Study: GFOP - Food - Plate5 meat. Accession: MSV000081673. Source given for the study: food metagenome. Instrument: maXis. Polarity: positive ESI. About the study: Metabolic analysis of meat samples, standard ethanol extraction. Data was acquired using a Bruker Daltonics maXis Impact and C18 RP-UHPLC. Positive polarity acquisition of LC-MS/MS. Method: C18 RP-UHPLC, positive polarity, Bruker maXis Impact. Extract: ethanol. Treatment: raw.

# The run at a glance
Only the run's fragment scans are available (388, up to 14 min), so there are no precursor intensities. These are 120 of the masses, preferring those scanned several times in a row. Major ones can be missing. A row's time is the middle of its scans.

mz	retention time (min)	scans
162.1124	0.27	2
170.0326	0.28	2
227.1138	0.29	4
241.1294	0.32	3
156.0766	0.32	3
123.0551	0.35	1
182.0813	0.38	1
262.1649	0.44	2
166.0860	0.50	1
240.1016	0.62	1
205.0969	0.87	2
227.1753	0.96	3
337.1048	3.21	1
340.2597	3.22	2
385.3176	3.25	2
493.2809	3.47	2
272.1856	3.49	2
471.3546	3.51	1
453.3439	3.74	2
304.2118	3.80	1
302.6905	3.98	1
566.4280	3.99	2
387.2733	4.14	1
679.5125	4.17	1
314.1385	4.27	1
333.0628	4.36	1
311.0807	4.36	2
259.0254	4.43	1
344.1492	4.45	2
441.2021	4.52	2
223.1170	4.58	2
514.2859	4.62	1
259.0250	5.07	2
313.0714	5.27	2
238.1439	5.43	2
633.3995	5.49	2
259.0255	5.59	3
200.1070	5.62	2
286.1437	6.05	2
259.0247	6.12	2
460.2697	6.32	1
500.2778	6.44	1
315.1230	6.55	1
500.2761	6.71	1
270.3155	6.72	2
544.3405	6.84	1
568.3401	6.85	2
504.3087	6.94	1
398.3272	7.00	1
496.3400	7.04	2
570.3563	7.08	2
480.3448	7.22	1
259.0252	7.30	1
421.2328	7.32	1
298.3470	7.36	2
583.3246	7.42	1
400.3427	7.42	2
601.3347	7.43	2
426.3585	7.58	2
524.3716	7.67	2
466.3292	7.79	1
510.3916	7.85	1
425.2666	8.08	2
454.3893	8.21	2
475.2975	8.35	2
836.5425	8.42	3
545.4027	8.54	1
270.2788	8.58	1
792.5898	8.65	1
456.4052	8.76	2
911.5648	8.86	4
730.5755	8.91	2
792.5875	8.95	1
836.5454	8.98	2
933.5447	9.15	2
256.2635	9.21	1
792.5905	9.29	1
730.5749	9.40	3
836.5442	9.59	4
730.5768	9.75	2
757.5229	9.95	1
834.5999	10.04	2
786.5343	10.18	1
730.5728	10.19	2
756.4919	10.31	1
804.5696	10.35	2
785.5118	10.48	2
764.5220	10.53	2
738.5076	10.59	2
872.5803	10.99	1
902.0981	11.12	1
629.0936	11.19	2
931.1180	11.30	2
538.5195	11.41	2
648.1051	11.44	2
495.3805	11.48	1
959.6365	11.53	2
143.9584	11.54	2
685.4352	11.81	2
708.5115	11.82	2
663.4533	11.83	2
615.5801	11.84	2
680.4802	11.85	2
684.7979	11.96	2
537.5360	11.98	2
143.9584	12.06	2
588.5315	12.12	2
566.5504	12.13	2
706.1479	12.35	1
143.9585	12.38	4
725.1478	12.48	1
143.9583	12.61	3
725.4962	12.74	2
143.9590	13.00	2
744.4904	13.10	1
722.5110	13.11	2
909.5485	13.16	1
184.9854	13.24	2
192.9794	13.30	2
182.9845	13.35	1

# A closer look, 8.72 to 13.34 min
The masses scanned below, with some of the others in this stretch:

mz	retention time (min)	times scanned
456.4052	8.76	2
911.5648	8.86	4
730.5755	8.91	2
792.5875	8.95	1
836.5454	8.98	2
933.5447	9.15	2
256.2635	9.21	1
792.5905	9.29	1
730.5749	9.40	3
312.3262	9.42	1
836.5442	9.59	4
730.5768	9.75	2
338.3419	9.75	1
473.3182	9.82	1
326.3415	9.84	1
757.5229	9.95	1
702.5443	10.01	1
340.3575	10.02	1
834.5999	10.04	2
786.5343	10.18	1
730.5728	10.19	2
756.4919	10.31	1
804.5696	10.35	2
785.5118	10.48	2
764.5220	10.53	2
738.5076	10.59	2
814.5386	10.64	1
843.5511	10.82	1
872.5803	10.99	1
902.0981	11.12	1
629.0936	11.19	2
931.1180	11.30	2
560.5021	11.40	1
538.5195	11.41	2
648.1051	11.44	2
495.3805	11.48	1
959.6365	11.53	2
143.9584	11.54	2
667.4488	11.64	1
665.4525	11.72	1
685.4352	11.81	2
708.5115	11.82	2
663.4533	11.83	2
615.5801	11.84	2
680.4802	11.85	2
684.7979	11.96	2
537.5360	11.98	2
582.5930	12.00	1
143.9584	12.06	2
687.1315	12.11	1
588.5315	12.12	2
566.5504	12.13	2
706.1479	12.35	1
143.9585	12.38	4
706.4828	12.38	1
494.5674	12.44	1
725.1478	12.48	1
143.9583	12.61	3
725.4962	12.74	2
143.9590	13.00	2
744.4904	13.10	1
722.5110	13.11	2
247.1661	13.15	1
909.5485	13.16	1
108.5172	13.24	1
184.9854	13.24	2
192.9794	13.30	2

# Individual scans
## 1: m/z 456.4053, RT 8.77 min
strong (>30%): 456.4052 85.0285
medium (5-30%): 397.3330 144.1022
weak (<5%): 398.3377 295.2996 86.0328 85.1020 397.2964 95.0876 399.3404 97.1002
acylcarnitine; CAR 20:0; C27H53NO4; [M+H]+. Branching and the place of the chain on the backbone are not determined.
Fragment ions:
- m/z 85.0285 C4H5O2+
- m/z 85.1020 C6H13+
- m/z 144.1022 C7H14NO2+
- m/z 295.2996 C20H39O+
- m/z 456.4052 C27H54NO4+ precursor

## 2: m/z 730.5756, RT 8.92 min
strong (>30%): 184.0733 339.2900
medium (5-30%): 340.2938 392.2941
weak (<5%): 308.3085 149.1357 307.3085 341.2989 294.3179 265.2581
The ion is C41H81NO7P+. Confidence 0.91.
Fragment ions:
- m/z 184.0733 C5H15NO4P+
- m/z 339.2900 C21H39O3+

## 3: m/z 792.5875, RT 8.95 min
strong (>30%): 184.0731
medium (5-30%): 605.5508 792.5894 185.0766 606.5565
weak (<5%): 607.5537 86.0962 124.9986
ether phosphatidylcholine; PC O-38:6; C46H82NO7P; [M+H]+.
Fragment ions:
- m/z 184.0731 C5H15NO4P+
- m/z 605.5508 C39H73O4+
- m/z 792.5894 C46H83NO7P+ precursor

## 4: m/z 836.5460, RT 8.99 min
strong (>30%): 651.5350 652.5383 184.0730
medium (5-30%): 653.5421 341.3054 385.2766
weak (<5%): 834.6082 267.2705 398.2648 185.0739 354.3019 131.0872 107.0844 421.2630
phosphatidylserine; PS 40:6; C46H78NO10P; [M+H]+.
Fragment ions:
- m/z 341.3054 C21H41O3+

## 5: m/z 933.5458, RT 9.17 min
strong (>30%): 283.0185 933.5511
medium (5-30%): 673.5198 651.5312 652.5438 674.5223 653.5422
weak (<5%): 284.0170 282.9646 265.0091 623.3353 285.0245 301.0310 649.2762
[M+Na]+ of PI 40:6, C49H83O13P. Confidence 0.95.
Fragment ions:
- m/z 283.0185 C6H13NaO9P+
- m/z 933.5511 C49H83NaO13P+ precursor

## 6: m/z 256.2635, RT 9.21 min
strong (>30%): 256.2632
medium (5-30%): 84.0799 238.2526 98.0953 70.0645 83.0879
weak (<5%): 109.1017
Ion C16H34NO+, likely [M+H]+ of C16H33NO; structure open. Confidence 0.95.
Fragment ions:
- m/z 70.0645 C4H8N+
- m/z 84.0799 C5H10N+
- m/z 109.1017 C8H13+
- m/z 238.2526 C16H32N+ (H2O lost)
- m/z 256.2632 C16H34NO+ precursor

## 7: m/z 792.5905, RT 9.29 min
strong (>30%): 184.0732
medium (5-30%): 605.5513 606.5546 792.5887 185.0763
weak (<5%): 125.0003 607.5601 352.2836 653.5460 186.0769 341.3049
[M+H]+ of PC O-38:6, C46H82NO7P (rule-based lipid annotation).
Fragment ions:
- m/z 184.0732 C5H15NO4P+
- m/z 605.5513 C39H73O4+
- m/z 792.5887 C46H83NO7P+ precursor

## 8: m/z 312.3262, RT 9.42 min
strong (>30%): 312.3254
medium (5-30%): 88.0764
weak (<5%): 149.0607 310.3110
The ion is C20H42NO+. Confidence 0.98.
Fragment ions:
- m/z 88.0764 C4H10NO+
- m/z 312.3254 C20H42NO+ precursor

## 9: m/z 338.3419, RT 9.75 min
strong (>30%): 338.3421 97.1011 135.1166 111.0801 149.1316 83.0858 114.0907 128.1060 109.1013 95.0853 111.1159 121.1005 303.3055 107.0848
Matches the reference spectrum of FA 22:1 amide: C22H43NO, ion [M+H]+.
Fragment ions:
- m/z 83.0858 C6H11+
- m/z 95.0853 C7H11+
- m/z 97.1011 C7H13+
- m/z 107.0848 C8H11+
- m/z 109.1013 C8H13+
- m/z 111.0801 C7H11O+
- m/z 111.1159 C8H15+
- m/z 114.0907 C6H12NO+
- m/z 121.1005 C9H13+
- m/z 128.1060 C7H14NO+
- m/z 135.1166 C10H15+
- m/z 149.1316 C11H17+
- m/z 303.3055 C22H39+ (H2O + NH3 lost)
- m/z 338.3421 C22H44NO+ precursor

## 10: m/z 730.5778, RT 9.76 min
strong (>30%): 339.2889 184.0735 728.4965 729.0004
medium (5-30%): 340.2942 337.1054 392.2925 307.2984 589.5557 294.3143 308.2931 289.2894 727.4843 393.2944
The ion is C41H81NO7P+. Confidence 1.00. Class: Glycerophospholipids.
Fragment ions:
- m/z 184.0735 C5H15NO4P+
- m/z 289.2894 C21H37+
- m/z 294.3143 C20H40N+
- m/z 307.2984 C21H39O+
- m/z 308.2931 C20H38NO+
- m/z 339.2889 C21H39O3+
- m/z 392.2925 C20H43NO4P+
- m/z 589.5557 C39H73O3+

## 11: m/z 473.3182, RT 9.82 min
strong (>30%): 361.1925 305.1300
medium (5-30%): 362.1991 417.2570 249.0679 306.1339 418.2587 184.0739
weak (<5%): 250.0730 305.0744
Ion C29H46O3P+, likely [M+H]+ of C29H45O3P; structure open. Confidence 0.94.
Chance of each structure for C29H45O3P [M+H]+:
- CC(C)(C)c1ccc(OP(C)(=O)Oc2ccc(C(C)(C)C)cc2C(C)(C)C)c(C(C)(C)C)c1 25%
- bis(2,4-ditert-butylphenyl) methyl phosphite, COP(Oc1ccc(C(C)(C)C)cc1C(C)(C)C)Oc1ccc(C(C)(C)C)cc1C(C)(C)C 14%
- Cc1cc(C(C)(C)C)c(OP(O)Oc2ccc(C(C)(C)C)cc2C(C)(C)C)c(C(C)(C)C)c1 11%
- not listed 50%
Fragment ions:
- m/z 249.0679 C13H14O3P+
- m/z 305.1300 C17H22O3P+
- m/z 361.1925 C21H30O3P+
- m/z 362.1991 C21H31O3P+•
- m/z 417.2570 C25H38O3P+ (C4H8 lost)

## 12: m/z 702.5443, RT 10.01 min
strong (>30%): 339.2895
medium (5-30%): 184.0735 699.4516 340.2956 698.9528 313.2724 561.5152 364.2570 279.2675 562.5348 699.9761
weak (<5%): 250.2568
Ion C39H77NO7P+, likely [M+H]+ of C39H76NO7P; structure open. Confidence 0.94.
Fragment ions:
- m/z 184.0735 C5H15NO4P+
- m/z 279.2675 C19H35O+
- m/z 313.2724 C19H37O3+
- m/z 339.2895 C21H39O3+

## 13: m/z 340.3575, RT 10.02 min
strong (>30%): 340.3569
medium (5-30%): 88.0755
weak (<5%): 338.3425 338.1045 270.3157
Ion C22H46NO+, likely [M+H]+ of C22H45NO; structure open. Confidence 0.98.
Chance of each structure for C22H45NO [M+H]+:
- N-octadecylbutanamide, CCCCCCCCCCCCCCCCCCNC(=O)CCC 11%
- 4-octadecylmorpholine, CCCCCCCCCCCCCCCCCCN1CCOCC1 6%
- 2-methyl-N-octadecylpropanamide, CCCCCCCCCCCCCCCCCCNC(=O)C(C)C 3%
- not listed 80%
Fragment ions:
- m/z 88.0755 C4H10NO+
- m/z 270.3157 C18H40N+ (C4H6O lost)
- m/z 340.3569 C22H46NO+ precursor

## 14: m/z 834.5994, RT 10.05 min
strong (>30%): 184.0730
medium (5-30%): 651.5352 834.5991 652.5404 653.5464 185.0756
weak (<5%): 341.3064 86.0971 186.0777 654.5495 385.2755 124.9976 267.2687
PC 40:6, C48H84NO8P, [M+H]+; phosphatidylcholine by its class-specific fragments. Only the total of carbons and double bonds is known.
Fragment ions:
- m/z 184.0730 C5H15NO4P+
- m/z 651.5352 C43H71O4+
- m/z 653.5464 C36H78O7P+
- m/z 834.5991 C48H85NO8P+ precursor

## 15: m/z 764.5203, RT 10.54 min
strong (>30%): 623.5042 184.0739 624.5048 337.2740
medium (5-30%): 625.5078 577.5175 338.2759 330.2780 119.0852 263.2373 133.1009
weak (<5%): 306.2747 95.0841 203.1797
The ion is C43H75NO8P+. Confidence 1.00.
Fragment ions:
- m/z 119.0852 C9H11+
- m/z 133.1009 C10H13+
- m/z 184.0739 C5H15NO4P+
- m/z 203.1797 C15H23+
- m/z 263.2373 C18H31O+
- m/z 330.2780 C22H36NO+
- m/z 337.2740 C21H37O3+
- m/z 577.5175 C37H69O4+
- m/z 623.5042 C41H67O4+

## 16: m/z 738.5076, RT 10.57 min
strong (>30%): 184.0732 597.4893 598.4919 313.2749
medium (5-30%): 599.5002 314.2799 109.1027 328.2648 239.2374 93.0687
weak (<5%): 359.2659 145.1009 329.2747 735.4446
The ion is C41H73NO8P+. Confidence 0.99. Class: Glycerophospholipids.
Fragment ions:
- m/z 145.1009 C11H13+
- m/z 184.0732 C5H15NO4P+
- m/z 239.2374 C16H31O+
- m/z 313.2749 C19H37O3+
- m/z 328.2648 C22H34NO+
- m/z 597.4893 C39H65O4+
- m/z 599.5002 C39H67O4+

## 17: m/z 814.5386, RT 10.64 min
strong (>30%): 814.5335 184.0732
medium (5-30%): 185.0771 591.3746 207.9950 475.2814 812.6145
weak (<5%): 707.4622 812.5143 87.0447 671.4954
Formula only (level 4): ion C47H77NO8P+; adduct uncertain.
Fragment ions:
- m/z 87.0447 C4H7O2+
- m/z 184.0732 C5H15NO4P+
- m/z 475.2814 C24H44O7P+
- m/z 707.4622 C40H68O8P+
- m/z 814.5335 C47H77NO8P+ precursor

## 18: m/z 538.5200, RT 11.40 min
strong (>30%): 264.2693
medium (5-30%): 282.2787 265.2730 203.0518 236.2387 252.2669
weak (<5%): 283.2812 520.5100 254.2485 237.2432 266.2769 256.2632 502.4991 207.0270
Fragments are those of a ceramide. Mass fits Cer 18:1;O2/16:0, C34H67NO3, as [M+H]+.
Fragment ions:
- m/z 264.2693 C18H34N+
- m/z 282.2787 C18H36NO+

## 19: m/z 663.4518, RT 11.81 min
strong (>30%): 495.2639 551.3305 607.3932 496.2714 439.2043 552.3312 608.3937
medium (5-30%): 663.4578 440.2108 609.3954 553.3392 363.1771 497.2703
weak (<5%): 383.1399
Level 2: Tris(2,4-di-tert-butylphenyl)phosphate | C42H63O4P | [M+H]+ | CC(C)(C)c1ccc(OP(=O)(Oc2ccc(C(C)(C)C)cc2C(C)(C)C)Oc2ccc(C(C)(C)C)cc2C(C)(C)C)c(C(C)(C)C)c1.
Fragment ions:
- m/z 383.1399 C22H24O4P+
- m/z 439.2043 C26H32O4P+
- m/z 440.2108 C26H33O4P+•
- m/z 495.2639 C30H40O4P+
- m/z 496.2714 C30H41O4P+•
- m/z 551.3305 C34H48O4P+
- m/z 607.3932 C38H56O4P+ (C4H8 lost)
- m/z 663.4578 C42H64O4P+ precursor

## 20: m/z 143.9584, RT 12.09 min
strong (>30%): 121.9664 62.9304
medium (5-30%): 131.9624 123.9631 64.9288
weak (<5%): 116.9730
Likely inorganic or metal-containing ion. Confidence 0.80.

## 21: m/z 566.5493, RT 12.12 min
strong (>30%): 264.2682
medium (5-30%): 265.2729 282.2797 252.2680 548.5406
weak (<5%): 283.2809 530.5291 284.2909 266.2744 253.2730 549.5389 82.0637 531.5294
ceramide; Cer 18:1;O2/18:0; C36H71NO3; [M+H]+.
Fragment ions:
- m/z 252.2680 C17H34N+
- m/z 264.2682 C18H34N+
- m/z 282.2797 C18H36NO+
- m/z 548.5406 C36H70NO2+ (H2O lost)

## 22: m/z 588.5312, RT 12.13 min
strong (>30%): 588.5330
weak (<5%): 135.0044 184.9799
Appears at about the same time as scan 21, and together they fit one molecule, C36H71NO3, as [M+H]+ there and [M+Na]+ here. Tentatively the lipid Cer 36:1;O2 (C36H71NO3, [M+Na]+). Another ion of the same compound would help confirm this. Confidence 0.62.

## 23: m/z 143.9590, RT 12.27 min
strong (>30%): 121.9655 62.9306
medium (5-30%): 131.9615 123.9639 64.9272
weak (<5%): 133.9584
Likely inorganic or metal-containing ion. Confidence 0.80.

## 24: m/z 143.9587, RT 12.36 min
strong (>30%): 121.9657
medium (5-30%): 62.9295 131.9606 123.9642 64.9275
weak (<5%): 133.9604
Likely inorganic or metal-containing ion. Confidence 0.80.

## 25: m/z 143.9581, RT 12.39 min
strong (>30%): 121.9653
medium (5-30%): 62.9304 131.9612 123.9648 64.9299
Likely inorganic or metal-containing ion. Confidence 0.80.

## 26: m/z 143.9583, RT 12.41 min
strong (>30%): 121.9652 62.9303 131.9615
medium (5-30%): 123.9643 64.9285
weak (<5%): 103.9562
Likely inorganic or metal-containing ion. Confidence 0.80.

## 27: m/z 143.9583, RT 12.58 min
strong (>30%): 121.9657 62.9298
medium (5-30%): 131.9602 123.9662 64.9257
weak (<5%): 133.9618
Likely inorganic or metal-containing ion. Confidence 0.80.

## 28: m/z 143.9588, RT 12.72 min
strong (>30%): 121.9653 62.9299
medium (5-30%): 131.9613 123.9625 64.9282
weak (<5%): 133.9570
Likely inorganic or metal-containing ion. Confidence 0.80.

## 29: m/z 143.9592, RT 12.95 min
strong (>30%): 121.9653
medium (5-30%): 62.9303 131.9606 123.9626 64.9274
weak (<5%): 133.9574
Likely inorganic or metal-containing ion. Confidence 0.80.

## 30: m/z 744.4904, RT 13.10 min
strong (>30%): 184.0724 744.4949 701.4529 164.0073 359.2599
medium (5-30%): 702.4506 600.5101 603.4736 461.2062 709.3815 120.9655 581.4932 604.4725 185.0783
The ion is C41H72NNaO7P+. Confidence 0.98.
Fragment ions:
- m/z 164.0073 C2H8NNaO4P+
- m/z 461.2062 C23H35NaO6P+
- m/z 581.4932 C39H65O3+
- m/z 603.4736 C39H64NaO3+
- m/z 701.4529 C39H67NaO7P+ (C2H5N lost)
- m/z 744.4949 C41H72NNaO7P+ precursor

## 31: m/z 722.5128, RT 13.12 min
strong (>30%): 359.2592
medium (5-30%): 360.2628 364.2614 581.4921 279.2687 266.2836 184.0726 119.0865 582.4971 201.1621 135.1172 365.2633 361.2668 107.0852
The ion is C41H73NO7P+. Confidence 0.99. Class: Glycerophospholipids.
Fragment ions:
- m/z 107.0852 C8H11+
- m/z 135.1172 C10H15+
- m/z 184.0726 C5H15NO4P+
- m/z 266.2836 C18H36N+
- m/z 279.2687 C19H35O+
- m/z 359.2592 C23H35O3+
- m/z 364.2614 C18H39NO4P+
- m/z 581.4921 C39H65O3+

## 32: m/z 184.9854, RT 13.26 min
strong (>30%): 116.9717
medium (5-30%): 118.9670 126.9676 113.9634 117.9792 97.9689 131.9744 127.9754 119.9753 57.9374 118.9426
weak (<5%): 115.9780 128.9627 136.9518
Likely inorganic or metal-containing ion. Confidence 0.80.

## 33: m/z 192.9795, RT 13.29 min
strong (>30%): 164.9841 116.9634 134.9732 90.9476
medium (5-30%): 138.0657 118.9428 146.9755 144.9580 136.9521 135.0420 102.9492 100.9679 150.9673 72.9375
Likely inorganic or metal-containing ion. Confidence 0.80.

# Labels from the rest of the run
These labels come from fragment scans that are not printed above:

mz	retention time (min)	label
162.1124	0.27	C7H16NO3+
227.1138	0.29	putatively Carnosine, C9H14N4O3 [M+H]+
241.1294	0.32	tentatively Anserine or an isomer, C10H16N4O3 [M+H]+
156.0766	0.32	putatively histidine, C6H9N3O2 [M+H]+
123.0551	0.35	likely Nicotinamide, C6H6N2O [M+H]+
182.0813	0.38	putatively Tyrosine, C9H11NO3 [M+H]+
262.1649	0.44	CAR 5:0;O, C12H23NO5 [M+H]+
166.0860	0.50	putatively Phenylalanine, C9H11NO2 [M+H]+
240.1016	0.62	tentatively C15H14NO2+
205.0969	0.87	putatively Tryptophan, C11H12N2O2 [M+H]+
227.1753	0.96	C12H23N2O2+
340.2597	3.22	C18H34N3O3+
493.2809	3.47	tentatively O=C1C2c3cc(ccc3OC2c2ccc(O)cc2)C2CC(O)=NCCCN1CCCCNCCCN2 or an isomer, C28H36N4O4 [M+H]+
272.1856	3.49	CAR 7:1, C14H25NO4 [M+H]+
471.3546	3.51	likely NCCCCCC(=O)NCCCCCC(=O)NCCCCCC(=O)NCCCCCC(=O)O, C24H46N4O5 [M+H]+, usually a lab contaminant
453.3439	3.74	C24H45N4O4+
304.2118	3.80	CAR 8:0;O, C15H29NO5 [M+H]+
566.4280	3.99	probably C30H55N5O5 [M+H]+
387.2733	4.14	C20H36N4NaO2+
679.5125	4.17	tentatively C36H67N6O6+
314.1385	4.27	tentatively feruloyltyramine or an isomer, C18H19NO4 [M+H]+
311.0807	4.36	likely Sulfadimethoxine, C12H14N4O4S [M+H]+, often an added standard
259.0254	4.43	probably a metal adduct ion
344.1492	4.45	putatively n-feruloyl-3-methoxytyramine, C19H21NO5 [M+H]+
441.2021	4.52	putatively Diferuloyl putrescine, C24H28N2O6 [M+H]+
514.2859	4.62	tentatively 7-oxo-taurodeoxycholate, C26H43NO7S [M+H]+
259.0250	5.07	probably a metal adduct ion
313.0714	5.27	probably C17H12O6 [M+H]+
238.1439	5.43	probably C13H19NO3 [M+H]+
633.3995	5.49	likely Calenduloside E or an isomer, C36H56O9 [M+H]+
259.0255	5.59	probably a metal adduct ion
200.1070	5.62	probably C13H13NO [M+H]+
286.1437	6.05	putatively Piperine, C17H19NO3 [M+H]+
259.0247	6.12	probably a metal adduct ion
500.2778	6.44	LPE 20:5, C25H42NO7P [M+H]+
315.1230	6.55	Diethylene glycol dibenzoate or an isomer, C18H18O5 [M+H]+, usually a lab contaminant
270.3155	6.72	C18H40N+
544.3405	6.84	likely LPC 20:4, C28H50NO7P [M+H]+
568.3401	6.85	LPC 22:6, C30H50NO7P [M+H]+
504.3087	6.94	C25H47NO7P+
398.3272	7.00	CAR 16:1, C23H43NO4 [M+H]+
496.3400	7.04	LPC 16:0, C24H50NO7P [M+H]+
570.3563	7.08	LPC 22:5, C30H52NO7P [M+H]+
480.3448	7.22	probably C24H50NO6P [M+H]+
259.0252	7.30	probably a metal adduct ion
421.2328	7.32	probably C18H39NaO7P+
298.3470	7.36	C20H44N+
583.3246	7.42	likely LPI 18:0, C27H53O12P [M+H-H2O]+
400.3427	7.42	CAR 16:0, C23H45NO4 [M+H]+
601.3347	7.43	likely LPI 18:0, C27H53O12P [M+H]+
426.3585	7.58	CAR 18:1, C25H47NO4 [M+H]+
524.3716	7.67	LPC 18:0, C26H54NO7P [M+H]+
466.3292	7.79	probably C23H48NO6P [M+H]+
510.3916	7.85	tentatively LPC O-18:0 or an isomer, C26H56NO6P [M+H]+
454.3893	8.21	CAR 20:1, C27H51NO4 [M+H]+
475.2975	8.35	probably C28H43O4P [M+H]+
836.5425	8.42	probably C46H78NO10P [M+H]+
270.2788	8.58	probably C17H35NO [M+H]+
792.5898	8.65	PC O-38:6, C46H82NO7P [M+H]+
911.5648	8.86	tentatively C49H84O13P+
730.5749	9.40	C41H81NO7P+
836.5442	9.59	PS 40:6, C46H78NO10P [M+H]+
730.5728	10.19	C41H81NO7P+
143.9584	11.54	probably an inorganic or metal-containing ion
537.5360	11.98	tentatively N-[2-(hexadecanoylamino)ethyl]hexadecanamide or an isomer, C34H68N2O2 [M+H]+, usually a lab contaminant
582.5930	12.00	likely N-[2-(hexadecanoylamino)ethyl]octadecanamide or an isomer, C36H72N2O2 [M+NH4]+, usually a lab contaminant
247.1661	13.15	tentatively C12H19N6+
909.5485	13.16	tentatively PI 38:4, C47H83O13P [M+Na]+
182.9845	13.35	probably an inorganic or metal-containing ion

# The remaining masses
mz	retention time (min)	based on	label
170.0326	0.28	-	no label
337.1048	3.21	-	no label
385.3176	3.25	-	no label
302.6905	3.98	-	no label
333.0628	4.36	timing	probably [M+Na]+ of the molecule that gives 311.0807 (likely Sulfadimethoxine), often an added standard
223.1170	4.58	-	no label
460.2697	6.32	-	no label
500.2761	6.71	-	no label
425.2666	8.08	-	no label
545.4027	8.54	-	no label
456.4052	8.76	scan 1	CAR 20:0, C27H53NO4 [M+H]+
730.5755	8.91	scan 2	C41H81NO7P+
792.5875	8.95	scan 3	PC O-38:6, C46H82NO7P [M+H]+
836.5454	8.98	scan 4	PS 40:6, C46H78NO10P [M+H]+
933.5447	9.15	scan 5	PI 40:6, C49H83O13P [M+Na]+
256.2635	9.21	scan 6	probably C16H33NO [M+H]+
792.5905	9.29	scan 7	PC O-38:6, C46H82NO7P [M+H]+
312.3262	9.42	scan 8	C20H42NO+
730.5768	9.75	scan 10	C41H81NO7P+
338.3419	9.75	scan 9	putatively FA 22:1 amide, C22H43NO [M+H]+, usually a lab contaminant
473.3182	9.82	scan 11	probably C29H45O3P [M+H]+
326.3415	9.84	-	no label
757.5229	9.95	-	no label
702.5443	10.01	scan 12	probably C39H76NO7P [M+H]+
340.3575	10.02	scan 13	probably C22H45NO [M+H]+
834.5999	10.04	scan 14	PC 40:6, C48H84NO8P [M+H]+
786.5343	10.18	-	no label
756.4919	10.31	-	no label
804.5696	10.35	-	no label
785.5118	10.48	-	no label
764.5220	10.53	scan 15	C43H75NO8P+
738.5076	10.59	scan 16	C41H73NO8P+
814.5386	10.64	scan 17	C47H77NO8P+
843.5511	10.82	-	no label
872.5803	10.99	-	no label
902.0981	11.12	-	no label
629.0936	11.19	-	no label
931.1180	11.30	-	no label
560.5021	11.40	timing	probably [M+Na]+ of the molecule that gives 538.5195 (Cer 18:1;O2/16:0)
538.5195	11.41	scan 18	Cer 18:1;O2/16:0, C34H67NO3 [M+H]+
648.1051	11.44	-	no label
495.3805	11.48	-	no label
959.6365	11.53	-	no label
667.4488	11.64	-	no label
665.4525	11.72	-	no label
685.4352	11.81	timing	probably [M+Na]+ of the molecule that gives 663.4533 (putatively Tris(2,4-di-tert-butylphenyl)phosphate), usually a lab contaminant
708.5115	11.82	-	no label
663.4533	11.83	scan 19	putatively Tris(2,4-di-tert-butylphenyl)phosphate, C42H63O4P [M+H]+, usually a lab contaminant
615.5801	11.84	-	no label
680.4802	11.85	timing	probably [M+NH4]+ of the molecule that gives 663.4533 (putatively Tris(2,4-di-tert-butylphenyl)phosphate), usually a lab contaminant
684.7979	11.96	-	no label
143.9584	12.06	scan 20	probably an inorganic or metal-containing ion
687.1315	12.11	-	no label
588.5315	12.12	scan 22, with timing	probably [M+Na]+ of the molecule that gives 566.5504 (Cer 18:1;O2/18:0)
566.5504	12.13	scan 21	Cer 18:1;O2/18:0, C36H71NO3 [M+H]+
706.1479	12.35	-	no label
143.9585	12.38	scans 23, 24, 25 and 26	probably an inorganic or metal-containing ion
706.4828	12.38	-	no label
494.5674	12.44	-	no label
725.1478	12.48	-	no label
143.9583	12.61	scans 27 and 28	probably an inorganic or metal-containing ion
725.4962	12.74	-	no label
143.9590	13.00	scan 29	probably an inorganic or metal-containing ion
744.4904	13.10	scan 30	C41H72NNaO7P+
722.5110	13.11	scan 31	C41H73NO7P+
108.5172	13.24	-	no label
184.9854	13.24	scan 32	probably an inorganic or metal-containing ion
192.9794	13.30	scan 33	probably an inorganic or metal-containing ion

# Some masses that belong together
- At 4.36 min, 2 masses probably come from one molecule, likely Sulfadimethoxine (C12H14N4O4S), often an added standard: 311.0807 [M+H]+ and 333.0628 [M+Na]+.
- At 11.41 min, 2 masses probably come from one molecule, Cer 18:1;O2/16:0 (C34H67NO3): 538.5195 [M+H]+ and 560.5021 [M+Na]+.
- At 11.83 min, 3 masses probably come from one molecule, putatively Tris(2,4-di-tert-butylphenyl)phosphate (C42H63O4P), usually a lab contaminant: 663.4533 [M+H]+, 685.4352 [M+Na]+ and 680.4802 [M+NH4]+.
- At 12.13 min, 2 masses probably come from one molecule, Cer 18:1;O2/18:0 (C36H71NO3): 566.5504 [M+H]+ and 588.5315 [M+Na]+.